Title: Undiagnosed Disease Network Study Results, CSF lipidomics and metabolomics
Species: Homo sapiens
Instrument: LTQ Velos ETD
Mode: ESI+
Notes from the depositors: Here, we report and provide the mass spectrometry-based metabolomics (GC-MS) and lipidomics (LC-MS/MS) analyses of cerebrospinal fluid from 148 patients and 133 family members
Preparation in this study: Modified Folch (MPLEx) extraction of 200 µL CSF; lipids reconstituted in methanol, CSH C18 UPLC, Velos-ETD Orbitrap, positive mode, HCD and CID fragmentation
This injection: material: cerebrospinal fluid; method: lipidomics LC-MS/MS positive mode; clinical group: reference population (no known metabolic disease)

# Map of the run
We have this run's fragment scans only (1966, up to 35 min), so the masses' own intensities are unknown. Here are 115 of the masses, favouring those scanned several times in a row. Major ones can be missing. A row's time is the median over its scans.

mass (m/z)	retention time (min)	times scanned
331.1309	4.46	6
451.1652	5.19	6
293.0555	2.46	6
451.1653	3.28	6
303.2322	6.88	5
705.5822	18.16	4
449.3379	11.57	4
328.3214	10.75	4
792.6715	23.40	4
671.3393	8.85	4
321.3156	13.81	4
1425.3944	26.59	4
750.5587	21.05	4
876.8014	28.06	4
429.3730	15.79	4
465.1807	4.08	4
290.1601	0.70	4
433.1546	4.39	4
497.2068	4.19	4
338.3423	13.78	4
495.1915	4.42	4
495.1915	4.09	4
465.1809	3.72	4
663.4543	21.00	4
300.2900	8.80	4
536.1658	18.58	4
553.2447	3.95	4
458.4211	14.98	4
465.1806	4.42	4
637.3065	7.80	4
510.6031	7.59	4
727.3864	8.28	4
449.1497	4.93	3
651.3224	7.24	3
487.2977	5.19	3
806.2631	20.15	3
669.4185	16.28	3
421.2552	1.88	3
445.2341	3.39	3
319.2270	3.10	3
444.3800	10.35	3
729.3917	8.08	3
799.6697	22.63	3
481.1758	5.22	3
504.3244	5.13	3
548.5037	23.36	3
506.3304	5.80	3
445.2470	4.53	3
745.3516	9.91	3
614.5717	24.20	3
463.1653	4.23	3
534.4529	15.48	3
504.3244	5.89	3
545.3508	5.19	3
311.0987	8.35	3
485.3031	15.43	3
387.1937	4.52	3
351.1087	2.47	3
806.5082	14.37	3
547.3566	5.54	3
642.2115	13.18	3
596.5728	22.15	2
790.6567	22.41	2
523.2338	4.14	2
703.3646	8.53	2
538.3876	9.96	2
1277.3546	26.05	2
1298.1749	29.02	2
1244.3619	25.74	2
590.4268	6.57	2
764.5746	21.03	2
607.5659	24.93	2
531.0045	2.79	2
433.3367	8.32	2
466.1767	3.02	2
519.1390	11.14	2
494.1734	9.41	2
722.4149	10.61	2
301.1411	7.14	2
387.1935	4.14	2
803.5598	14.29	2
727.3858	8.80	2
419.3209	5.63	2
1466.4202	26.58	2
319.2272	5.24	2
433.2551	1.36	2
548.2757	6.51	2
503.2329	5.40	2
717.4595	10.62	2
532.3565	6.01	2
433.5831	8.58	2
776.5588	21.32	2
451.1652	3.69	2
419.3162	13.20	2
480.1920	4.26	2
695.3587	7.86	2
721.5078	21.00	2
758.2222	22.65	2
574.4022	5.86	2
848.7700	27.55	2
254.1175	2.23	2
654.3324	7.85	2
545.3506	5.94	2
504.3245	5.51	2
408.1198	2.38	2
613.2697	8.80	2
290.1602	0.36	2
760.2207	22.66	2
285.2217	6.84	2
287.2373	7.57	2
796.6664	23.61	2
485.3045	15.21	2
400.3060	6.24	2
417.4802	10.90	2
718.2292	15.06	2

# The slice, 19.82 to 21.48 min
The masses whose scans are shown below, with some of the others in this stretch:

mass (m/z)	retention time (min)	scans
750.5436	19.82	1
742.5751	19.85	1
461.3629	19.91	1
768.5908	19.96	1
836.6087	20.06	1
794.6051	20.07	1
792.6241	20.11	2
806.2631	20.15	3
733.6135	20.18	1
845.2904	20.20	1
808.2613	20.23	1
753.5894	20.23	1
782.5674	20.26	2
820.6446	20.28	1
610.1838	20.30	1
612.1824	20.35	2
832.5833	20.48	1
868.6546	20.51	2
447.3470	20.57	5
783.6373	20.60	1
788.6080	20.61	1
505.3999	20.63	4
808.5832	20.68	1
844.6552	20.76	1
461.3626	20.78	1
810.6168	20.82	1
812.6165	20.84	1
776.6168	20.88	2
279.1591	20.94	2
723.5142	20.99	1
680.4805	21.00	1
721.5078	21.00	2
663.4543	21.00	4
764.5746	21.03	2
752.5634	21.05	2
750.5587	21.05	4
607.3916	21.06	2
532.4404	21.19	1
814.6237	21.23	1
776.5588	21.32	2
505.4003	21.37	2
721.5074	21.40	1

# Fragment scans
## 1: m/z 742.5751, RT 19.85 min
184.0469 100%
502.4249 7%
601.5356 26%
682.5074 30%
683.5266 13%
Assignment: Best ion formula, uncertain: C42H81NO7P+. This scan alone may not settle the call.

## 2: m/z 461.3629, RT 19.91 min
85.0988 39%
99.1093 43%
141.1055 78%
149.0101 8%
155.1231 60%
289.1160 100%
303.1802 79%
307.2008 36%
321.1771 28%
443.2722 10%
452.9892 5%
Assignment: Ion formula C29H49O4+; adduct and structure open. This scan alone may not settle the call. Some main peaks are unassigned, so the spectrum may be mixed.

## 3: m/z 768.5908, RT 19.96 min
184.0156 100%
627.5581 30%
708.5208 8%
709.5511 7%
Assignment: A weak lead: PC 36:2, C44H84NO8P, [M+H-H2O]+. This scan alone may not settle the call. Estimated probability 0.68.
Annotated peaks: m/z 709.5511 C42H78O6P+ loss of C2H5NO | m/z 184.0156 C7H7NO3P+

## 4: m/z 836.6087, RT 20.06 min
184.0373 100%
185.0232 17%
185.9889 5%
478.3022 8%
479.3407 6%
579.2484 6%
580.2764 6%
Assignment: Best ion formula, uncertain: C44H86NO13+. This scan alone may not settle the call. Estimated probability 0.70.
Annotated peaks: m/z 478.3022 C23H44NO9+ | m/z 184.0373 C8H8O5+•

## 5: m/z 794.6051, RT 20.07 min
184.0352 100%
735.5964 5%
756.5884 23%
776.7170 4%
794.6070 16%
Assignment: Best ion formula, uncertain: C46H85NO7P+. Another ion of the same compound would help confirm this.

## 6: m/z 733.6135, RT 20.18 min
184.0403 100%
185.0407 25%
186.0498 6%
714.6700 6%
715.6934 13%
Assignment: Best ion formula, uncertain: C42H86O7P+. This scan alone may not settle the call. Some main peaks are unassigned, so the spectrum may be mixed.

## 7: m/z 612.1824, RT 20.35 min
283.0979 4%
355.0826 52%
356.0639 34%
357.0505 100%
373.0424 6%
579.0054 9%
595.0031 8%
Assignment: Reads as siloxane background ion. This scan alone may not settle the call. Estimated probability 0.93.

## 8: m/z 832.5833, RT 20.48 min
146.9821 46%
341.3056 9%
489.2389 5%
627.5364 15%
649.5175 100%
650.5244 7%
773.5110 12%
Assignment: A weak lead: PC 38:4, C46H84NO8P, [M+Na]+. Estimated probability 0.50.
Annotated peaks: m/z 773.5110 C43H75NaO8P+ loss of C3H9N | m/z 650.5244 C37H74NNaO4P+ | m/z 627.5364 C41H71O4+ | m/z 489.2389 C25H39NaO6P+ | m/z 341.3056 C21H41O3+ | m/z 146.9821 C2H5NaO4P+

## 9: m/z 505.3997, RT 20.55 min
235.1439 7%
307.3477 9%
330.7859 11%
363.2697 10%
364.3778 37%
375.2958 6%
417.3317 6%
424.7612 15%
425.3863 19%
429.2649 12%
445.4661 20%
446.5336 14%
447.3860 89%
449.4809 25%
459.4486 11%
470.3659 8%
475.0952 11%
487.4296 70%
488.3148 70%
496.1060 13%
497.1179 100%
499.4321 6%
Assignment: Best ion formula, uncertain: C30H53N2O4+. This scan alone may not settle the call.

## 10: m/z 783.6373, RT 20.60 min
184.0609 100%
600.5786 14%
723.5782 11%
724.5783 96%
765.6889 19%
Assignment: Best ion formula, uncertain: C45H88N2O6P+. This scan alone may not settle the call. Estimated probability 0.76.
Annotated peaks: m/z 724.5783 C43H81O6P+• | m/z 723.5782 C42H80N2O5P+ loss of C3H8O

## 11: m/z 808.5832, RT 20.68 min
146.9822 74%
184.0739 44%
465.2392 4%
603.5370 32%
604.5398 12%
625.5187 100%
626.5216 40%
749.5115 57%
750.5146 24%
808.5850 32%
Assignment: Ion formula C44H84NNaO8P+; adduct and structure open. Estimated probability 0.95. Likely class: Glycerophospholipids.
Annotated peaks: m/z 808.5850 precursor | m/z 749.5115 C41H75NaO8P+ loss of C3H9N | m/z 603.5370 C39H71O4+ | m/z 465.2392 C23H39NaO6P+ | m/z 146.9822 C2H5NaO4P+

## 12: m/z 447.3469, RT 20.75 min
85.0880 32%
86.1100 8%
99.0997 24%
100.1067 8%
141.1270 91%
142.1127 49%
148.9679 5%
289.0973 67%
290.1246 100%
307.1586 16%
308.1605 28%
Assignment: Best ion formula, uncertain: C28H47O4+. Some main peaks are unassigned, so the spectrum may be mixed.

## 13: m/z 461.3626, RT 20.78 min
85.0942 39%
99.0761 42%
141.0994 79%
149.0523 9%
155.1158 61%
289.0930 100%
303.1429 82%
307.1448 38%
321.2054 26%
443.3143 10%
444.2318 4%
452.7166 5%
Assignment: Best ion formula, uncertain: C29H49O4+. Some main peaks are unassigned, so the spectrum may be mixed.

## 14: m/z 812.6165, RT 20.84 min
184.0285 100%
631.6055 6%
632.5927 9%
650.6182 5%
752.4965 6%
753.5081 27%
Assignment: Ion formula C46H87NO8P+; adduct and structure open. Estimated probability 0.98. Likely class: Glycerophospholipids. This scan alone may not settle the call.
Annotated peaks: m/z 631.6055 C42H79O3+ | m/z 184.0285 C8H9O3P+•

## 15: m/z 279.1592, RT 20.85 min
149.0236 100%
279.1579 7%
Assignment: Ion C16H23O4+, likely [M+H]+ of C16H22O4; structure open. Estimated probability 0.85.
Annotated peaks: m/z 279.1579 precursor | m/z 149.0236 C8H5O3+

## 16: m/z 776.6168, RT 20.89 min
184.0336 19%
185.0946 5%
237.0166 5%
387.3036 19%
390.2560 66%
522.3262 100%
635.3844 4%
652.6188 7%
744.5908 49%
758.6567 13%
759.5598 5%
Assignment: Ion formula C43H87NO8P+; adduct and structure open. This scan alone may not settle the call. Estimated probability 0.98.
Annotated peaks: m/z 744.5908 C42H83NO7P+ loss of CH4O | m/z 237.0166 C7H10O7P+ | m/z 185.0946 C6H18O4P+

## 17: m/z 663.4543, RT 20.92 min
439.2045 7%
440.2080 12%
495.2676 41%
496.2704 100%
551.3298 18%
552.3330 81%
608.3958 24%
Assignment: [M+H]+ of C42H63O4P; best candidate, uncertain: Tris(2,4-di-tert-butylphenyl)phosphate, CC(C)(C)c1ccc(OP(=O)(Oc2ccc(C(C)(C)C)cc2C(C)(C)C)Oc2ccc(C(C)(C)C)cc2C(C)(C)C)c(C(C)(C)C)c1.

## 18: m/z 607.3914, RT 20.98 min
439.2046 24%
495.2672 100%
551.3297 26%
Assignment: Ion C38H56O4P+, likely [M+H]+ of C38H55O4P; structure open. Estimated probability 0.88. Likely class: Organic phosphoric acids and derivatives.
Annotated peaks: m/z 551.3297 C34H48O4P+ loss of C4H8 | m/z 495.2672 C30H40O4P+ | m/z 439.2046 C26H32O4P+
Structure candidates for C38H55O4P [M+H]+, most likely first: CC(C)(C)c1ccc(OP(=O)(Oc2ccc(C(C)(C)C)cc2C(C)(C)C)Oc2ccc(C(C)(C)C)cc2C(C)(C)C)cc1 (in silico): 0.16 | (2-tert-butylphenyl) bis(2,4-ditert-butylphenyl) phosphate, CC(C)(C)c1ccc(OP(=O)(Oc2ccccc2C(C)(C)C)Oc2ccc(C(C)(C)C)cc2C(C)(C)C)c(C(C)(C)C)c1: 0.04 | other: 0.80

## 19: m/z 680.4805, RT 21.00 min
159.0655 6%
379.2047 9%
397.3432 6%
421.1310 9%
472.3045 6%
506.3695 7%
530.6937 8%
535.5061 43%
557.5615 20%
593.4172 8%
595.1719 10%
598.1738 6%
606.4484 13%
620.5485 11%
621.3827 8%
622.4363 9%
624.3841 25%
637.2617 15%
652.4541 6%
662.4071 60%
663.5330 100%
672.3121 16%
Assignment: Best ion formula, uncertain: C42H67NO4P+. Another ion of the same compound would help confirm this.

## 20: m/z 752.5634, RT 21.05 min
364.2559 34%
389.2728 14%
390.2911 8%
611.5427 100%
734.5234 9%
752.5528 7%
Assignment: A weak lead: LPE 38:5, C43H78NO7P, [M+H]+. This scan alone may not settle the call. Estimated probability 0.68.
Annotated peaks: m/z 752.5528 precursor | m/z 611.5427 C41H71O3+ | m/z 389.2728 C27H35NO+•

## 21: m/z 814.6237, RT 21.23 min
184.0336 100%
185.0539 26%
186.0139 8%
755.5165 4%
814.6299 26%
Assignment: Best ion formula, uncertain: C46H87NO8P+. What was isolated is the M+2 isotope of that ion.

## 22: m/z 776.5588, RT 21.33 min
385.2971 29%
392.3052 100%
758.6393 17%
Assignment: Best ion formula, uncertain: C45H79NO7P+. Estimated probability 0.87. Likely class: Glycerophospholipids. This scan alone may not settle the call.

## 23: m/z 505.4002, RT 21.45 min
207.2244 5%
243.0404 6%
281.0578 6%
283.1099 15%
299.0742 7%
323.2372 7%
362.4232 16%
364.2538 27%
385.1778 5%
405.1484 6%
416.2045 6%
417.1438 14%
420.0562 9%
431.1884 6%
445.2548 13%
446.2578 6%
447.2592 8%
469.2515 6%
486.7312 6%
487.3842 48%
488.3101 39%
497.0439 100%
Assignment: Best ion formula, uncertain: C30H53N2O4+. This scan alone may not settle the call.

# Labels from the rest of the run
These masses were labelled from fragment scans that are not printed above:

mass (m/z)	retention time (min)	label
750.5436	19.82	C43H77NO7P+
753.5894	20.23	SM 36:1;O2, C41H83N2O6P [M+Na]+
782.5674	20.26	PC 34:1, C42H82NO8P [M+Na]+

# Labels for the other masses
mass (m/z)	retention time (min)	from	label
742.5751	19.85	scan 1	tentatively C42H81NO7P+
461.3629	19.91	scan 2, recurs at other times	probably C29H49O4+ (the spectrum may be mixed) (perhaps background, or a peak's tail)
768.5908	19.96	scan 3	tentatively PC 36:2, C44H84NO8P [M+H-H2O]+
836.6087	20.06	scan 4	tentatively C44H86NO13+
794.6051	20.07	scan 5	tentatively C46H85NO7P+
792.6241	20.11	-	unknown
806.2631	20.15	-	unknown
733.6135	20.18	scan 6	tentatively C42H86O7P+ (the spectrum may be mixed)
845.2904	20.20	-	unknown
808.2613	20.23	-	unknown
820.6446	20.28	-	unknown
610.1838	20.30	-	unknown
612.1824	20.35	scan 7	probably a siloxane background ion
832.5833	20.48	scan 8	tentatively PC 38:4, C46H84NO8P [M+Na]+
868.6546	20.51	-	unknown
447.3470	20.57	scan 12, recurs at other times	tentatively C28H47O4+ (the spectrum may be mixed) (perhaps background, or a peak's tail)
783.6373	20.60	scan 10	tentatively C45H88N2O6P+
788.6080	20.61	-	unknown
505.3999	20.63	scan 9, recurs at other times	tentatively C30H53N2O4+ (perhaps background, or a peak's tail)
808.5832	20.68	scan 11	C44H84NNaO8P+
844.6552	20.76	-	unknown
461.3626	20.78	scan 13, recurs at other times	tentatively C29H49O4+ (the spectrum may be mixed) (perhaps background, or a peak's tail)
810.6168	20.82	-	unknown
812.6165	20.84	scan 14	probably C46H87NO8P+
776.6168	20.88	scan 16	probably C43H87NO8P+
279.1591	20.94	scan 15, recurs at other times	probably C16H22O4 [M+H]+ (perhaps background, or a peak's tail)
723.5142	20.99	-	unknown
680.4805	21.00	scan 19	tentatively C42H67NO4P+
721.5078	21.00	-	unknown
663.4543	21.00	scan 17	tentatively Tris(2,4-di-tert-butylphenyl)phosphate, C42H63O4P [M+H]+, usually a lab contaminant
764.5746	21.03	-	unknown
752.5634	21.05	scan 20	tentatively LPE 38:5, C43H78NO7P [M+H]+
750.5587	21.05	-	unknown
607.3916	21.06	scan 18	probably C38H55O4P [M+H]+
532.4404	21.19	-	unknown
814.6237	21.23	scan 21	perhaps an isotope peak of C46H87NO8P+
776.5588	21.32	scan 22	tentatively C45H79NO7P+
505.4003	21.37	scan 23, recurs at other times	tentatively C30H53N2O4+ (perhaps background, or a peak's tail)
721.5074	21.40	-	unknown